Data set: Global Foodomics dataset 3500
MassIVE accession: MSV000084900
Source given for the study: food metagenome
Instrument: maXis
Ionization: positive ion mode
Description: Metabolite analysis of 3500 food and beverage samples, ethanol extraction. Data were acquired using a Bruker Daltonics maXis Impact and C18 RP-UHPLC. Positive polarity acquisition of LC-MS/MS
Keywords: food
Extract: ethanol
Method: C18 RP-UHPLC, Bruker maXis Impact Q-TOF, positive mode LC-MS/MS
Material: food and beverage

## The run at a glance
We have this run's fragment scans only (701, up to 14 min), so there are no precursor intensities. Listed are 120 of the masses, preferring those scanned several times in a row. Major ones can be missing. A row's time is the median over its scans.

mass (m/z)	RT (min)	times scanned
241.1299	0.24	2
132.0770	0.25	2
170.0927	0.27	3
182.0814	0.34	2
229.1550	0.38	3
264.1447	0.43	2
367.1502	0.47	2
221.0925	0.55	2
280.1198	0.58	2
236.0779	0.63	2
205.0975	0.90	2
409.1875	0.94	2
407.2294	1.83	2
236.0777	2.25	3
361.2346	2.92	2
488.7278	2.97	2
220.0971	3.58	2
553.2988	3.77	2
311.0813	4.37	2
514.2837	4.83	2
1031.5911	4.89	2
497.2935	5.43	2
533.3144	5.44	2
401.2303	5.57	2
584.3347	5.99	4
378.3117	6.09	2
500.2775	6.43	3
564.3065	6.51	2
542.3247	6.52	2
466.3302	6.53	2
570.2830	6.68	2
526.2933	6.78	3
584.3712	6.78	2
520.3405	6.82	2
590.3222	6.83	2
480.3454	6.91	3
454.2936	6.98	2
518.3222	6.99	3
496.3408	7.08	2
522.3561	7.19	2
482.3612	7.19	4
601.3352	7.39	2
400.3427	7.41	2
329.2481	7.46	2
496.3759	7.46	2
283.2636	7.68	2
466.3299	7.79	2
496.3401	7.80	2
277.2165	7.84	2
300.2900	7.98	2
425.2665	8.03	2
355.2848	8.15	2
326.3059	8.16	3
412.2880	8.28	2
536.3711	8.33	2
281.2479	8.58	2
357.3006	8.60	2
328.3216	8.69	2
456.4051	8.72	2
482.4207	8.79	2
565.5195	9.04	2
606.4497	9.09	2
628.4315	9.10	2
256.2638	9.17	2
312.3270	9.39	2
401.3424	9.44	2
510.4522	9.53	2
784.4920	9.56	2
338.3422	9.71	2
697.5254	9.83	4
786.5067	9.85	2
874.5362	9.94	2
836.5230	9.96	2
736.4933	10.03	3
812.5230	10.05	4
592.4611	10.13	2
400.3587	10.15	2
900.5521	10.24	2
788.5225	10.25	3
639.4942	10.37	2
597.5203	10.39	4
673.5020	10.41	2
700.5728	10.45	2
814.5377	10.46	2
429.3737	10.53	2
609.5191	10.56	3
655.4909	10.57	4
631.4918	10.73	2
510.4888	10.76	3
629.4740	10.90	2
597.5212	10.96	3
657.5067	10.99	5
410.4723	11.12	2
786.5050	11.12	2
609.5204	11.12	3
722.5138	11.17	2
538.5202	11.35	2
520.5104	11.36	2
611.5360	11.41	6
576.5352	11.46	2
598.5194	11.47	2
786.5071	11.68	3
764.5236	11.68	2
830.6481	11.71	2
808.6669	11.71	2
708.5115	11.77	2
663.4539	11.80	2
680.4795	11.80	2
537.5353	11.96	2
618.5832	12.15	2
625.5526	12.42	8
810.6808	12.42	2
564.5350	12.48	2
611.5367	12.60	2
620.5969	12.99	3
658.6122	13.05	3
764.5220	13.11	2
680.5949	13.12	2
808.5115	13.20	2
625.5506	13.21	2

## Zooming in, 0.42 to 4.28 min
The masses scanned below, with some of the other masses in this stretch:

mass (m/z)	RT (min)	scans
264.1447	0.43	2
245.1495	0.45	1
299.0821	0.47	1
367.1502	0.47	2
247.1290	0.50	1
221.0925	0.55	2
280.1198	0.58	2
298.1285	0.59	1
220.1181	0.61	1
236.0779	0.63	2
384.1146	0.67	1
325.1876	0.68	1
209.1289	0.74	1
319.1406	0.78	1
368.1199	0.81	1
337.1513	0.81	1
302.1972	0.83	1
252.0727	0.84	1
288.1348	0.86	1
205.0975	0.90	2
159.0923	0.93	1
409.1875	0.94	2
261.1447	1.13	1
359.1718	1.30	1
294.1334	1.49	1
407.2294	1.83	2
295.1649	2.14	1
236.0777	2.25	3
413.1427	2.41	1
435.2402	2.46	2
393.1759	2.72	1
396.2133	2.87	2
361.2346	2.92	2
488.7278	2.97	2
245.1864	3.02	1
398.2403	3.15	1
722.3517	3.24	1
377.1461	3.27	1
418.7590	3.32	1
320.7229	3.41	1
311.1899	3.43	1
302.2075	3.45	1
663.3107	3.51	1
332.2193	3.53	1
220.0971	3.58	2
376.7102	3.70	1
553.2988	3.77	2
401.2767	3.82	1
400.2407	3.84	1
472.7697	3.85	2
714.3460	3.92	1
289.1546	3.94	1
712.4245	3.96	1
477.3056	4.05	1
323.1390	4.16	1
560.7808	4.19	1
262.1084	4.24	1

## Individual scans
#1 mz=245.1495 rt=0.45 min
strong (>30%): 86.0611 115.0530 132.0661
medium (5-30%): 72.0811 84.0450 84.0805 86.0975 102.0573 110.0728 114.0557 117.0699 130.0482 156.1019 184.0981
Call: Likely formula C11H20N2O4 ([M+H]+, ion C11H21N2O4+). Estimated probability 0.92. Class: Carboxylic acids and derivatives.
Possible structures for C11H20N2O4 [M+H]+ (probability):
CC(C)CC(N)C(=O)N1CC(O)CC1C(=O)O 0.30
isoleucyl-hydroxyproline, CCC(C)C(N)C(=O)N1CC(O)CC1C(=O)O 0.19
other 0.51
Peak assignments:
72.0811 = C4H10N+ (C7H11NO4 lost)
84.0450 = C4H6NO+ (C7H15NO3 lost)
84.0805 = C5H10N+ (C6H11NO4 lost)
86.0611 = C4H8NO+ (C7H13NO3 lost)
86.0975 = C5H12N+ (C6H9NO4 lost)
114.0557 = C5H8NO2+ (C6H13NO2 lost)
117.0699 = C9H9+
132.0661 = C5H10NO3+ (C6H11NO lost)
156.1019 = C8H14NO2+ (C3H7NO2 lost)
184.0981 = C9H14NO3+ (C2H7NO lost)

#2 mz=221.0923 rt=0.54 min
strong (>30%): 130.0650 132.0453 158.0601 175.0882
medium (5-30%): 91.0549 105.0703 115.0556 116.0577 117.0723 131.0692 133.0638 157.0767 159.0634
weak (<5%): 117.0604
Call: Likely formula C11H12N2O3 ([M+H]+, ion C11H13N2O3+). Estimated probability 0.96. Class: Indoles and derivatives.
Possible structures for C11H12N2O3 [M+H]+ (probability):
Oxindolylalanine, NC(CC1C(=O)Nc2ccccc21)C(=O)O 0.39
2-amino-3-(3-hydroxyindol-3-yl)propanoic acid, NC(CC1(O)C=Nc2ccccc21)C(=O)O 0.05
2-(3-amino-2-oxo-3,4-dihydro-1H-quinolin-4-yl)acetic acid, NC1C(=O)Nc2ccccc2C1CC(=O)O 0.04
NC1CC2(O)C(O)c3ccccc3N2C1=O (in silico) 0.03
other 0.49
Peak assignments:
91.0549 = C7H7+ (C4H6N2O3 lost)
105.0703 = C8H9+ (C3H4N2O3 lost)
130.0650 = C9H8N+ (C2H5NO3 lost)
132.0453 = C8H6NO+ (C3H7NO2 lost)
157.0767 = C10H9N2+ (CH2O2 + H2O lost)
158.0601 = C10H8NO+ (CH5NO2 lost)

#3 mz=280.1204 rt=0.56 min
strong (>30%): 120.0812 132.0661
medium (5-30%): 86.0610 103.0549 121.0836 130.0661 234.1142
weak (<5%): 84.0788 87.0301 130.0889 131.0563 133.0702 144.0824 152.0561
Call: Ion formula probably C14H18NO5+. Estimated probability 0.69.
Peak assignments:
86.0610 = C4H8NO+ (C10H10O4 lost)
103.0549 = C8H7+ (C6H11NO5 lost)
120.0812 = C8H10N+ (C6H8O5 lost)
130.0661 = C9H8N+ (C5H10O5 lost)
132.0661 = C5H10NO3+ (C9H8O2 lost)
234.1142 = C13H16NO3+ (CH2O2 lost)

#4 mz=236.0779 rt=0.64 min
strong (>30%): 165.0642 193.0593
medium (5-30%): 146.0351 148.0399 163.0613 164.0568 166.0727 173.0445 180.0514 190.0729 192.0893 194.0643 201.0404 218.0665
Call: Likely formula C9H9N5O3 ([M+H]+, ion C9H10N5O3+). Estimated probability 0.99. Class: Pteridines and derivatives.
Possible structures for C9H9N5O3 [M+H]+ (probability):
2-amino-6-(1-hydroxy-2-oxopropyl)-3H-pteridin-4-one, CC(=O)C(O)c1cnc2nc(N)[nH]c(=O)c2n1 0.29
other 0.71
Peak assignments:
146.0351 = C7H4N3O+ (C2H6N2O2 lost)
163.0613 = C7H7N4O+ (C2H3NO2 lost)
164.0568 = C6H6N5O+ (C3H4O2 lost)
165.0642 = C6H7N5O+•
166.0727 = C6H8N5O+ (C3H2O2 lost)
180.0514 = C6H6N5O2+ (C3H4O lost)
190.0729 = C8H8N5O+ (CH2O2 lost)
192.0893 = C8H10N5O+ (CO2 lost)
193.0593 = C7H7N5O2+•
201.0404 = C9H5N4O2+ (H2O + NH3 lost)

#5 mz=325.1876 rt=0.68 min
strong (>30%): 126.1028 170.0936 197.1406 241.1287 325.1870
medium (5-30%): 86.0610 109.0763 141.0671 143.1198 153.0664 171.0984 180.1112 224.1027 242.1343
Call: Ion formula probably C15H25N4O4+. This ion alone may not settle the call. Estimated probability 0.54.
Peak assignments:
86.0610 = C4H8NO+
109.0763 = C6H9N2+
126.1028 = C6H12N3+ (C9H13NO4 lost)
141.0671 = C6H9N2O2+ (C9H16N2O2 lost)
153.0664 = C7H9N2O2+ (C8H16N2O2 lost)
170.0936 = C7H12N3O2+ (C8H13NO2 lost)
197.1406 = C9H17N4O+ (C6H8O3 lost)
224.1027 = C10H14N3O3+ (C5H11NO lost)
325.1870 = precursor

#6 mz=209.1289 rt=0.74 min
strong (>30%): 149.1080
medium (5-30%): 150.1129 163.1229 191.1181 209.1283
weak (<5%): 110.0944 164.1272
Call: Composition C11H17N2O2+; not identified further. Estimated probability 0.99.
Peak assignments:
149.1080 = C9H13N2+ (C2H4O2 lost)
163.1229 = C10H15N2+ (CH2O2 lost)
191.1181 = C11H15N2O+ (H2O lost)
209.1283 = precursor

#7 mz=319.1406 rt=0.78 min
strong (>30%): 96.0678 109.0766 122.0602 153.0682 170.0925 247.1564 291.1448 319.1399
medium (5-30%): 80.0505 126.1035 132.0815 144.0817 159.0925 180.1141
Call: Likely formula C15H18N4O4 ([M+H]+, ion C15H19N4O4+). Estimated probability 0.90. Class: Carboxylic acids and derivatives.
Possible structures for C15H18N4O4 [M+H]+ (probability):
Cn1cncc1CC(NC(=O)CCn1cccc1C=O)C(=O)O (in silico) 0.23
other 0.77
Peak assignments:
80.0505 = C5H6N+
109.0766 = C6H9N2+
122.0602 = C7H8NO+ (C8H11N3O3 lost)
126.1035 = C6H12N3+ (C9H7NO4 lost)
132.0815 = C9H10N+ (C6H9N3O4 lost)
144.0817 = C10H10N+ (C5H9N3O4 lost)
159.0925 = C10H11N2+ (C5H8N2O4 lost)
170.0925 = C7H12N3O2+ (C8H7NO2 lost)
180.1141 = C9H14N3O+ (C6H5NO3 lost)
247.1564 = C13H19N4O+ (C2O3 lost)
319.1399 = precursor

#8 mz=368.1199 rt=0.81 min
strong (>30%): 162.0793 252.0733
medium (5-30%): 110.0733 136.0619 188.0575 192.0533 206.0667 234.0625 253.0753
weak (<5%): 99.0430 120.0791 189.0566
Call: Likely formula C14H17N5O7 ([M+H]+, ion C14H18N5O7+). Estimated probability 0.99. Class: Purine nucleosides.
Possible structures for C14H17N5O7 [M+H]+ (probability):
O=C(O)CC(Nc1ncnc2c1ncn2C1CC(O)C(CO)O1)C(=O)O (in silico) 0.21
other 0.79
Peak assignments:
136.0619 = C5H6N5+
162.0793 = C9H10N2O+•
188.0575 = C8H6N5O+ (C6H12O6 lost)
192.0533 = C9H8N2O3+•
206.0667 = C7H12NO6+ (C7H6N4O lost)
252.0733 = C9H10N5O4+ (C5H8O3 lost)

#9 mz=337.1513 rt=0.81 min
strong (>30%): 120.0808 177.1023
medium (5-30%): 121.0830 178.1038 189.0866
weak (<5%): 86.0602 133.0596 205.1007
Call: [M+H]+ of C15H20N4O5; a weak lead is NCC(=O)NC(Cc1ccccc1)C(=O)NCC(=O)NCC(=O)O or something close to it. Estimated probability 0.66. Class: Polypeptides.
Peak assignments:
120.0808 = C8H10N+
177.1023 = C10H13N2O+ (C5H8N2O4 lost)

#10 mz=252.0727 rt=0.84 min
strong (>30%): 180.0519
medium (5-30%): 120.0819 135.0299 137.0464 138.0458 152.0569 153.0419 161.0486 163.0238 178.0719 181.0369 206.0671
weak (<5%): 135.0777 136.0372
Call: Likely formula C9H9N5O4 ([M+H]+, ion C9H10N5O4+). Estimated probability 0.95. Class: Pteridines and derivatives.
Peak assignments:
135.0299 = C5H3N4O+ (C4H7NO3 lost)
137.0464 = C5H5N4O+ (C4H5NO3 lost)
152.0569 = C5H6N5O+ (C4H4O3 lost)
153.0419 = C5H5N4O2+ (C4H5NO2 lost)
178.0719 = C7H8N5O+ (C2H2O3 lost)
180.0519 = C6H6N5O2+ (C3H4O2 lost)
181.0369 = C6H5N4O3+ (C3H5NO lost)
206.0671 = C8H8N5O2+ (CH2O2 lost)

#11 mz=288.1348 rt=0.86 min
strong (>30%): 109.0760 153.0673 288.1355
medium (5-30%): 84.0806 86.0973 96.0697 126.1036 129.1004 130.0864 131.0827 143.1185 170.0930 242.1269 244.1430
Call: Composition C15H18N3O3+; not identified further. Estimated probability 1.00. Class: Carboxylic acids and derivatives.
Peak assignments:
84.0806 = C5H10N+
86.0973 = C5H12N+
109.0760 = C6H9N2+ (C9H9NO3 lost)
126.1036 = C6H12N3+ (C9H6O3 lost)
130.0864 = C6H12NO2+ (C9H6N2O lost)
131.0827 = C5H11N2O2+ (C10H7NO lost)
170.0930 = C7H12N3O2+ (C8H6O lost)
288.1355 = precursor

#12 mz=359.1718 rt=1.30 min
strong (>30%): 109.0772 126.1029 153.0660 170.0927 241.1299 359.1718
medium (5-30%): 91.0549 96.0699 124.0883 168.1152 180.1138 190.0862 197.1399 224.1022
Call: Likely formula C18H22N4O4 ([M+H]+, ion C18H23N4O4+). Estimated probability 0.96. Class: Peptidomimetics.
Possible structures for C18H22N4O4 [M+H]+ (probability):
Cn1cncc1CC(NC(=O)CCNC(=O)Cc1ccccc1)C(=O)O (in silico) 0.22
other 0.78
Peak assignments:
91.0549 = C7H7+
109.0772 = C6H9N2+
126.1029 = C6H12N3+
153.0660 = C7H9N2O2+
170.0927 = C7H12N3O2+ (C11H11NO2 lost)
180.1138 = C9H14N3O+ (C9H9NO3 lost)
190.0862 = C11H12NO2+ (C7H11N3O2 lost)
197.1399 = C9H17N4O+ (C9H6O3 lost)
241.1299 = C10H17N4O3+ (C8H6O lost)
359.1718 = precursor

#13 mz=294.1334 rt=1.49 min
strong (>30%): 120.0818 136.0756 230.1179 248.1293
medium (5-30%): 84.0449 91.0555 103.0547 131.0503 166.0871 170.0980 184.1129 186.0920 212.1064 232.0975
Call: Likely formula C15H19NO5 ([M+H]+, ion C15H20NO5+). Estimated probability 0.93. Class: Carboxylic acids and derivatives.
Possible structures for C15H19NO5 [M+H]+ (probability):
CC(=O)C(CCC(=O)O)NC(Cc1ccccc1)C(=O)O (in silico) 0.17
other 0.83
Peak assignments:
84.0449 = C4H6NO+
103.0547 = C8H7+ (C7H13NO5 lost)
120.0818 = C8H10N+ (C7H10O5 lost)
131.0503 = C9H7O+ (C6H13NO4 lost)
136.0756 = C8H10NO+ (C7H10O4 lost)
166.0871 = C9H12NO2+ (C6H8O3 lost)
184.1129 = C13H14N+ (C2H6O5 lost)
186.0920 = C12H12NO+ (C3H8O4 lost)
230.1179 = C14H16NO2+ (CH2O2 + H2O lost)
232.0975 = C13H14NO3+ (C2H6O2 lost)
248.1293 = C14H18NO3+ (CH2O2 lost)

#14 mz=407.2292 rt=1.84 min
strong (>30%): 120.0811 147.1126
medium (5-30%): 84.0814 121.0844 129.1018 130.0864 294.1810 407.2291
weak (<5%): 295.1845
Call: Likely formula C20H30N4O5 ([M+H]+, ion C20H31N4O5+). Estimated probability 0.98. Class: Polypeptides.
Possible structures for C20H30N4O5 [M+H]+ (probability):
CC(=O)NC(C)C(=O)NC(Cc1ccccc1)C(=O)NC(CCCCN)C(=O)O (in silico) 0.22
other 0.78
Peak assignments:
84.0814 = C5H10N+
120.0811 = C8H10N+
129.1018 = C6H13N2O+
130.0864 = C6H12NO2+
147.1126 = C6H15N2O2+
407.2291 = precursor

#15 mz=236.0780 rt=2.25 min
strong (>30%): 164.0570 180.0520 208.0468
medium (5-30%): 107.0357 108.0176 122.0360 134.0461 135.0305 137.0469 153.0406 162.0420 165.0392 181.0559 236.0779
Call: Likely formula C9H9N5O3 ([M+H]+, ion C9H10N5O3+). Estimated probability 1.00. Class: Pteridines and derivatives.
Possible structures for C9H9N5O3 [M+H]+ (probability):
CCOC(=O)c1cnc2[nH]c(N)nc(=O)c2n1 (in silico) 0.17
ethyl 2-amino-4-oxo-3H-pteridine-7-carboxylate, CCOC(=O)c1cnc2c(=O)[nH]c(N)nc2n1 (in silico) 0.05
other 0.78
Peak assignments:
107.0357 = C4H3N4+ (C5H7NO3 lost)
122.0360 = C5H4N3O+ (C4H6N2O2 lost)
134.0461 = C5H4N5+ (C4H6O3 lost)
135.0305 = C5H3N4O+ (C4H7NO2 lost)
137.0469 = C5H5N4O+ (C4H5NO2 lost)
153.0406 = C5H5N4O2+ (C4H5NO lost)
162.0420 = C6H4N5O+ (C3H6O2 lost)
164.0570 = C6H6N5O+ (C3H4O2 lost)
180.0520 = C6H6N5O2+ (C3H4O lost)
208.0468 = C7H6N5O3+ (C2H4 lost)
236.0779 = precursor

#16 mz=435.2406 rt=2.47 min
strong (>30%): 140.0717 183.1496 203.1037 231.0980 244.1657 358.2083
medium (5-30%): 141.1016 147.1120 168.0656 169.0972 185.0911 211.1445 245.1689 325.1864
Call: Reads as magnesium adduct ion (MgC15H38N3O8Na+). Estimated probability 0.59.

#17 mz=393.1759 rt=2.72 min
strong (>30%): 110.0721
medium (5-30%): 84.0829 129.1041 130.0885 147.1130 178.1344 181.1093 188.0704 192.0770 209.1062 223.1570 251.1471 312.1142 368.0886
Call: Fragments with one fitting formula: 147.1130 C6H15N2O2+, 110.0721 C5H8N3+. Possible markers: 110.0721 (histidine immonium). No confident formula. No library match.

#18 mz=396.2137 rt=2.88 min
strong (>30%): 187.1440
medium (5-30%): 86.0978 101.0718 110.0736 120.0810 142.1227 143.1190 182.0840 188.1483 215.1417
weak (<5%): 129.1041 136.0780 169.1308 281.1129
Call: Likely formula C19H29N3O6 ([M+H]+, ion C19H30N3O6+). Estimated probability 0.99. Class: Polypeptides.
Possible structures for C19H29N3O6 [M+H]+ (probability):
Thr-Ile-Tyr, CCC(C)C(NC(=O)C(N)C(C)O)C(=O)NC(Cc1ccc(O)cc1)C(=O)O 0.08
Thr-Leu-Tyr, CC(C)CC(NC(=O)C(N)C(C)O)C(=O)NC(Cc1ccc(O)cc1)C(=O)O 0.07
other 0.85
Peak assignments:
101.0718 = C4H9N2O+
120.0810 = C8H10N+
142.1227 = C8H16NO+
143.1190 = C7H15N2O+
187.1440 = C9H19N2O2+

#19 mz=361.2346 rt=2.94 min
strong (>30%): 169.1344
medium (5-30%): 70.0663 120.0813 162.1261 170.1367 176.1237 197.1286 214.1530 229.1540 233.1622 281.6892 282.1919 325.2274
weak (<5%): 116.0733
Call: Fragments with one fitting formula: 169.1344 C9H17N2O+, 120.0813 C8H10N+. No confident formula. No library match.

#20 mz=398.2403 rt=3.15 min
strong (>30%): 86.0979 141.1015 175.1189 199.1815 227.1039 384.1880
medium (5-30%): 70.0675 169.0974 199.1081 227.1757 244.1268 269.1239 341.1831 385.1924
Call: Fragments with one fitting formula: 169.0974 C8H13N2O2+. No confident formula. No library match.

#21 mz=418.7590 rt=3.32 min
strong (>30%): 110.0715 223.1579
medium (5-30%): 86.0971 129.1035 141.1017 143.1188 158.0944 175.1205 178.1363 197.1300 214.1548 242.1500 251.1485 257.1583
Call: Fragments with one fitting formula: 143.1188 C7H15N2O+, 110.0715 C5H8N3+, 86.0971 C5H12N+. Possible markers: 110.0715 (histidine immonium). No confident formula. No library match.

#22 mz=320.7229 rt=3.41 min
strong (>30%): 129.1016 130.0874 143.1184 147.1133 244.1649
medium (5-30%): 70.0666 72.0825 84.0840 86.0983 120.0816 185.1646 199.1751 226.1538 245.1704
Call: Fragments with one fitting formula: 120.0816 C8H10N+. Possible markers: 120.0816 (phenylalanine immonium). No confident formula. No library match.

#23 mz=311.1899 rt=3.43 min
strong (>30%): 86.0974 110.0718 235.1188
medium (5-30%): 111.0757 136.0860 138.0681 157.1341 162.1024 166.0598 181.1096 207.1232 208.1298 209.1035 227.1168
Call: Fragments with one fitting formula: 157.1341 C8H17N2O+, 110.0718 C5H8N3+. Possible markers: 110.0718 (histidine immonium). No confident formula. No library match.

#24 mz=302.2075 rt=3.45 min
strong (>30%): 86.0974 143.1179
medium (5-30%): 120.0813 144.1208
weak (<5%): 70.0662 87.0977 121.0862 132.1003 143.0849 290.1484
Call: Likely formula C14H27N3O4 ([M+H]+, ion C14H28N3O4+). Estimated probability 0.96.
Possible structures for C14H27N3O4 [M+H]+ (probability):
Gly-Ile-Ile, CCC(C)C(NC(=O)C(NC(=O)CN)C(C)CC)C(=O)O 0.17
Gly-Leu-Ile, CCC(C)C(NC(=O)C(CC(C)C)NC(=O)CN)C(=O)O 0.05
Gly-Ile-Leu, CCC(C)C(NC(=O)CN)C(=O)NC(CC(C)C)C(=O)O 0.04
other 0.74
Peak assignments:
86.0974 = C5H12N+
120.0813 = C8H10N+
143.1179 = C7H15N2O+ (C7H13NO3 lost)

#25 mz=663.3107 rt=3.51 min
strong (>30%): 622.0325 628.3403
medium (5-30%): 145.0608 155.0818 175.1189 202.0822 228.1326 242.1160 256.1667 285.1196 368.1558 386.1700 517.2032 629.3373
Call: Fragments with one fitting formula: 155.0818 C7H11N2O2+, 145.0608 C5H9N2O3+. No confident formula. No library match.

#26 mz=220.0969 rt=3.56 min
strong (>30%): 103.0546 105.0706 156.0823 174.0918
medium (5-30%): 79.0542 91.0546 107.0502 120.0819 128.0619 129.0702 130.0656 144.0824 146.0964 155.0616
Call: Composition C12H14NO3+; not identified further. Estimated probability 0.99. Class: Carboxylic acids and derivatives.
Peak assignments:
79.0542 = C6H7+ (C6H7NO3 lost)
91.0546 = C7H7+ (C5H7NO3 lost)
103.0546 = C8H7+ (C4H7NO3 lost)
105.0706 = C8H9+ (C4H5NO3 lost)
107.0502 = C7H7O+ (C5H7NO2 lost)
120.0819 = C8H10N+ (C4H4O3 lost)
128.0619 = C10H8+•
129.0702 = C10H9+ (C2H5NO3 lost)
130.0656 = C9H8N+ (C3H6O3 lost)
146.0964 = C10H12N+ (C2H2O3 lost)
174.0918 = C11H12NO+ (CH2O2 lost)

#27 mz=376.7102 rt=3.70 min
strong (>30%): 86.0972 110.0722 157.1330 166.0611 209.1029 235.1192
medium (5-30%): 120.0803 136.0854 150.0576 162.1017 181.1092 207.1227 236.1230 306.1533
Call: Fragments with one fitting formula: 166.0611 C7H8N3O2+, 86.0972 C5H12N+. Possible markers: 86.0972 (leucine or isoleucine immonium). No confident formula. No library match.

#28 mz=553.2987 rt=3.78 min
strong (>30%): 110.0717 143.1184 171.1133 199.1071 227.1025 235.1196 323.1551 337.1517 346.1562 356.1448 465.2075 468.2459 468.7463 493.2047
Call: Fragments with one fitting formula: 171.1133 C8H15N2O2+, 143.1184 C7H15N2O+, 110.0717 C5H8N3+. Possible markers: 110.0717 (histidine immonium). No confident formula. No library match.

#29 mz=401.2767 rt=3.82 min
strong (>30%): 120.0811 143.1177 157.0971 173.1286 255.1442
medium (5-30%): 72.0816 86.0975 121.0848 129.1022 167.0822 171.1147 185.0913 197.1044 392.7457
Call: Likely formula C19H36N4O5 ([M+H]+, ion C19H37N4O5+). A better scan would help confirm this. Estimated probability 0.88.
Peak assignments:
72.0816 = C4H10N+
86.0975 = C5H12N+
120.0811 = C8H10N+
129.1022 = C6H13N2O+
143.1177 = C7H15N2O+
157.0971 = C7H13N2O2+
167.0822 = C8H11N2O2+
173.1286 = C8H17N2O2+
197.1044 = C8H13N4O2+

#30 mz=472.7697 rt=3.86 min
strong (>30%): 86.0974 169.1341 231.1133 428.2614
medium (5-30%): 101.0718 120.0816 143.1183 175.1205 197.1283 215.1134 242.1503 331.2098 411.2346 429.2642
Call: Fragments with one fitting formula: 169.1341 C9H17N2O+, 143.1183 C7H15N2O+, 120.0816 C8H10N+, 101.0718 C4H9N2O+. Possible markers: 120.0816 (phenylalanine immonium). No confident formula. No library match.

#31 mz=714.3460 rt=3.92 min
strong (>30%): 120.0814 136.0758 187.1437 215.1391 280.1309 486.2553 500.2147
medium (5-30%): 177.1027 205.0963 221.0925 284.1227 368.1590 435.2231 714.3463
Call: Likely formula C34H47N7O10 ([M+H]+, ion C34H48N7O10+). Estimated probability 0.94.
Peak assignments:
120.0814 = C8H10N+
136.0758 = C8H10NO+
177.1027 = C10H13N2O+
205.0963 = C9H11N5O+•
215.1391 = C10H19N2O3+
221.0925 = C11H13N2O3+
368.1590 = C17H24N2O7+•
435.2231 = C20H35O10+
500.2147 = C24H30N5O7+
714.3463 = precursor

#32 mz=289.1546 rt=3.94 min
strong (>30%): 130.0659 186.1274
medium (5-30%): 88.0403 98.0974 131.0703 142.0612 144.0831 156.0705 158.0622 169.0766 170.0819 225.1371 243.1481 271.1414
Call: Likely formula C16H20N2O3 ([M+H]+, ion C16H21N2O3+). Estimated probability 0.96. Class: Carboxylic acids and derivatives.
Peak assignments:
88.0403 = C3H6NO2+
98.0974 = C6H12N+ (C10H9NO3 lost)
130.0659 = C9H8N+ (C7H13NO3 lost)
169.0766 = C11H9N2+ (C5H12O3 lost)
186.1274 = C13H16N+ (C3H5NO3 lost)
225.1371 = C12H19NO3+•

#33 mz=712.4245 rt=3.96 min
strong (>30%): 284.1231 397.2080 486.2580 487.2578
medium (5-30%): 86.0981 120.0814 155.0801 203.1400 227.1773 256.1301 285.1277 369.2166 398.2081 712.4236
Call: Likely formula C33H57N7O10 ([M+H]+, ion C33H58N7O10+). Estimated probability 0.92. Class: Carboxylic acids and derivatives.
Peak assignments:
120.0814 = C8H10N+
155.0801 = C5H9N5O+•
203.1400 = C9H19N2O3+
256.1301 = C11H18N3O4+
397.2080 = C17H33O10+
486.2580 = C21H36N5O8+
487.2578 = C27H37NO7+•
712.4236 = precursor

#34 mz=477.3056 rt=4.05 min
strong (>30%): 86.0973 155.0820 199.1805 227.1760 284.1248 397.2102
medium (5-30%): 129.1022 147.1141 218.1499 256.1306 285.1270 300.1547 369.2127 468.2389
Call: Likely formula C23H42N4O5 ([M+Na]+, ion C23H42N4NaO5+). This ion alone may not settle the call. Estimated probability 0.76.
Peak assignments:
86.0973 = C5H12N+
129.1022 = C6H13N2O+
155.0820 = C7H11N2O2+
199.1805 = C11H23N2O+
218.1499 = C9H20N3O3+
227.1760 = C12H23N2O2+
256.1306 = C11H18N3O4+
284.1248 = C12H18N3O5+ (C11H24NNa lost)
300.1547 = C11H23N3NaO5+ (C12H19N lost)
369.2127 = C15H30N4NaO5+ (C8H12 lost)

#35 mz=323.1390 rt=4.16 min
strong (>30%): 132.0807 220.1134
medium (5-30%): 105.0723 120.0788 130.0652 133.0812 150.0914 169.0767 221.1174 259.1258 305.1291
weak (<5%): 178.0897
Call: Likely formula C19H18N2O3 ([M+H]+, ion C19H19N2O3+). Estimated probability 0.89.
Possible structures for C19H18N2O3 [M+H]+ (probability):
O=C(CNC(Cc1ccccc1)C(=O)O)c1c[nH]c2ccccc12 (in silico) 0.19
other 0.81
Peak assignments:
130.0652 = C9H8N+ (C10H11NO3 lost)
132.0807 = C9H10N+ (C10H9NO3 lost)
150.0914 = C9H12NO+ (C10H7NO2 lost)
169.0767 = C11H9N2+ (C8H10O3 lost)
220.1134 = C16H14N+ (C3H5NO3 lost)
305.1291 = C19H17N2O2+ (H2O lost)

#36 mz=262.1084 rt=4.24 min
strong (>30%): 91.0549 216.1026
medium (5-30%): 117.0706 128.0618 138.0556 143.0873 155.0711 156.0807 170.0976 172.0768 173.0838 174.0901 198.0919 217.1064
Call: Likely formula C14H15NO4 ([M+H]+, ion C14H16NO4+). Estimated probability 0.91.
Peak assignments:
91.0549 = C7H7+ (C7H9NO4 lost)
117.0706 = C9H9+ (C5H7NO4 lost)
138.0556 = C7H8NO2+ (C7H8O2 lost)
155.0711 = C8H11O3+ (C6H5NO lost)
156.0807 = C11H10N+ (C3H6O4 lost)
170.0976 = C12H12N+ (C2H4O4 lost)
172.0768 = C11H10NO+ (C3H6O3 lost)
173.0838 = C11H11NO+•
198.0919 = C13H12NO+ (CH2O2 + H2O lost)
216.1026 = C13H14NO2+ (CH2O2 lost)

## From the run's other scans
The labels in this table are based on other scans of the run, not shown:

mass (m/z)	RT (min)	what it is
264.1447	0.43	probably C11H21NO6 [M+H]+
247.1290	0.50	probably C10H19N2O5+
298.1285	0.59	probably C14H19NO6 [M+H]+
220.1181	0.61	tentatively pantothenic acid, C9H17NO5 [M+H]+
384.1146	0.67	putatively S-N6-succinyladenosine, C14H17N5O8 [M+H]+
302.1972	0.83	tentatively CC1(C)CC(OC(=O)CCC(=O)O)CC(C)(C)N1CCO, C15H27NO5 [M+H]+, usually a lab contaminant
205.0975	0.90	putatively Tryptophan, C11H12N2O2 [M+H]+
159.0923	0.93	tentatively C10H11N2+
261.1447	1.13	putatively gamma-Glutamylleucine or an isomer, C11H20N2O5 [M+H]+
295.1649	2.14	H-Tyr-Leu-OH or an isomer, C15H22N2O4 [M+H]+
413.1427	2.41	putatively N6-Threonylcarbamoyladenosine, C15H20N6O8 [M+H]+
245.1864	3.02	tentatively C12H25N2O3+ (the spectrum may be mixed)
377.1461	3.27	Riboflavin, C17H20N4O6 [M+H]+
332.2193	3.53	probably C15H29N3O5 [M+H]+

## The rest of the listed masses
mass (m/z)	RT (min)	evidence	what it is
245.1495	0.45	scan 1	probably C11H20N2O4 [M+H]+
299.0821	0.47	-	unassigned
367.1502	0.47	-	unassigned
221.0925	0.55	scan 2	probably C11H12N2O3 [M+H]+
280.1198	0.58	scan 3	tentatively C14H18NO5+
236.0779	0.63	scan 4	probably C9H9N5O3 [M+H]+
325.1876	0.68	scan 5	tentatively C15H25N4O4+
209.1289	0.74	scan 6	C11H17N2O2+
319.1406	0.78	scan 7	probably C15H18N4O4 [M+H]+
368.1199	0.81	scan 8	probably C14H17N5O7 [M+H]+
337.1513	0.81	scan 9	tentatively NCC(=O)NC(Cc1ccccc1)C(=O)NCC(=O)NCC(=O)O or an isomer, C15H20N4O5 [M+H]+
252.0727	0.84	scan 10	probably C9H9N5O4 [M+H]+
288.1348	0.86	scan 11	C15H18N3O3+
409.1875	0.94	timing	probably [2M+H]+ of the molecule that gives 205.0975 (putatively Tryptophan)
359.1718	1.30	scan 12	probably C18H22N4O4 [M+H]+
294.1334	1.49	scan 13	probably C15H19NO5 [M+H]+
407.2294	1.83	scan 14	probably C20H30N4O5 [M+H]+
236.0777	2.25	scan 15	probably C9H9N5O3 [M+H]+
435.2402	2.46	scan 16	probably a magnesium adduct ion
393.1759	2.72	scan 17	unassigned
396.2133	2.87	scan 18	probably C19H29N3O6 [M+H]+
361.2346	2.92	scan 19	unassigned
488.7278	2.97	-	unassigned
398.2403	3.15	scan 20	unassigned
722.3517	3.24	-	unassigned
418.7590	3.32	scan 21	unassigned
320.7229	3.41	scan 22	unassigned
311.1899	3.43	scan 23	unassigned
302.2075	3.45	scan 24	probably C14H27N3O4 [M+H]+
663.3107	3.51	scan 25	unassigned
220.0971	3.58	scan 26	C12H14NO3+
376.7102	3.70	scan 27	unassigned
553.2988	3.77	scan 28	unassigned
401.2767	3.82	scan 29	probably C19H36N4O5 [M+H]+
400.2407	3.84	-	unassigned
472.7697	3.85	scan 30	unassigned
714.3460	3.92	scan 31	probably C34H47N7O10 [M+H]+
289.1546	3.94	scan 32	probably C16H20N2O3 [M+H]+
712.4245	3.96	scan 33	probably C33H57N7O10 [M+H]+
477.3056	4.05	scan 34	probably C23H42N4O5 [M+Na]+
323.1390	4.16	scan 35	probably C19H18N2O3 [M+H]+
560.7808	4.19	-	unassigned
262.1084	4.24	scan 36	probably C14H15NO4 [M+H]+

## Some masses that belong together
- At 0.90 min, 2 masses probably come from one molecule, putatively Tryptophan (C11H12N2O2): 205.0975 [M+H]+ and 409.1875 [2M+H]+.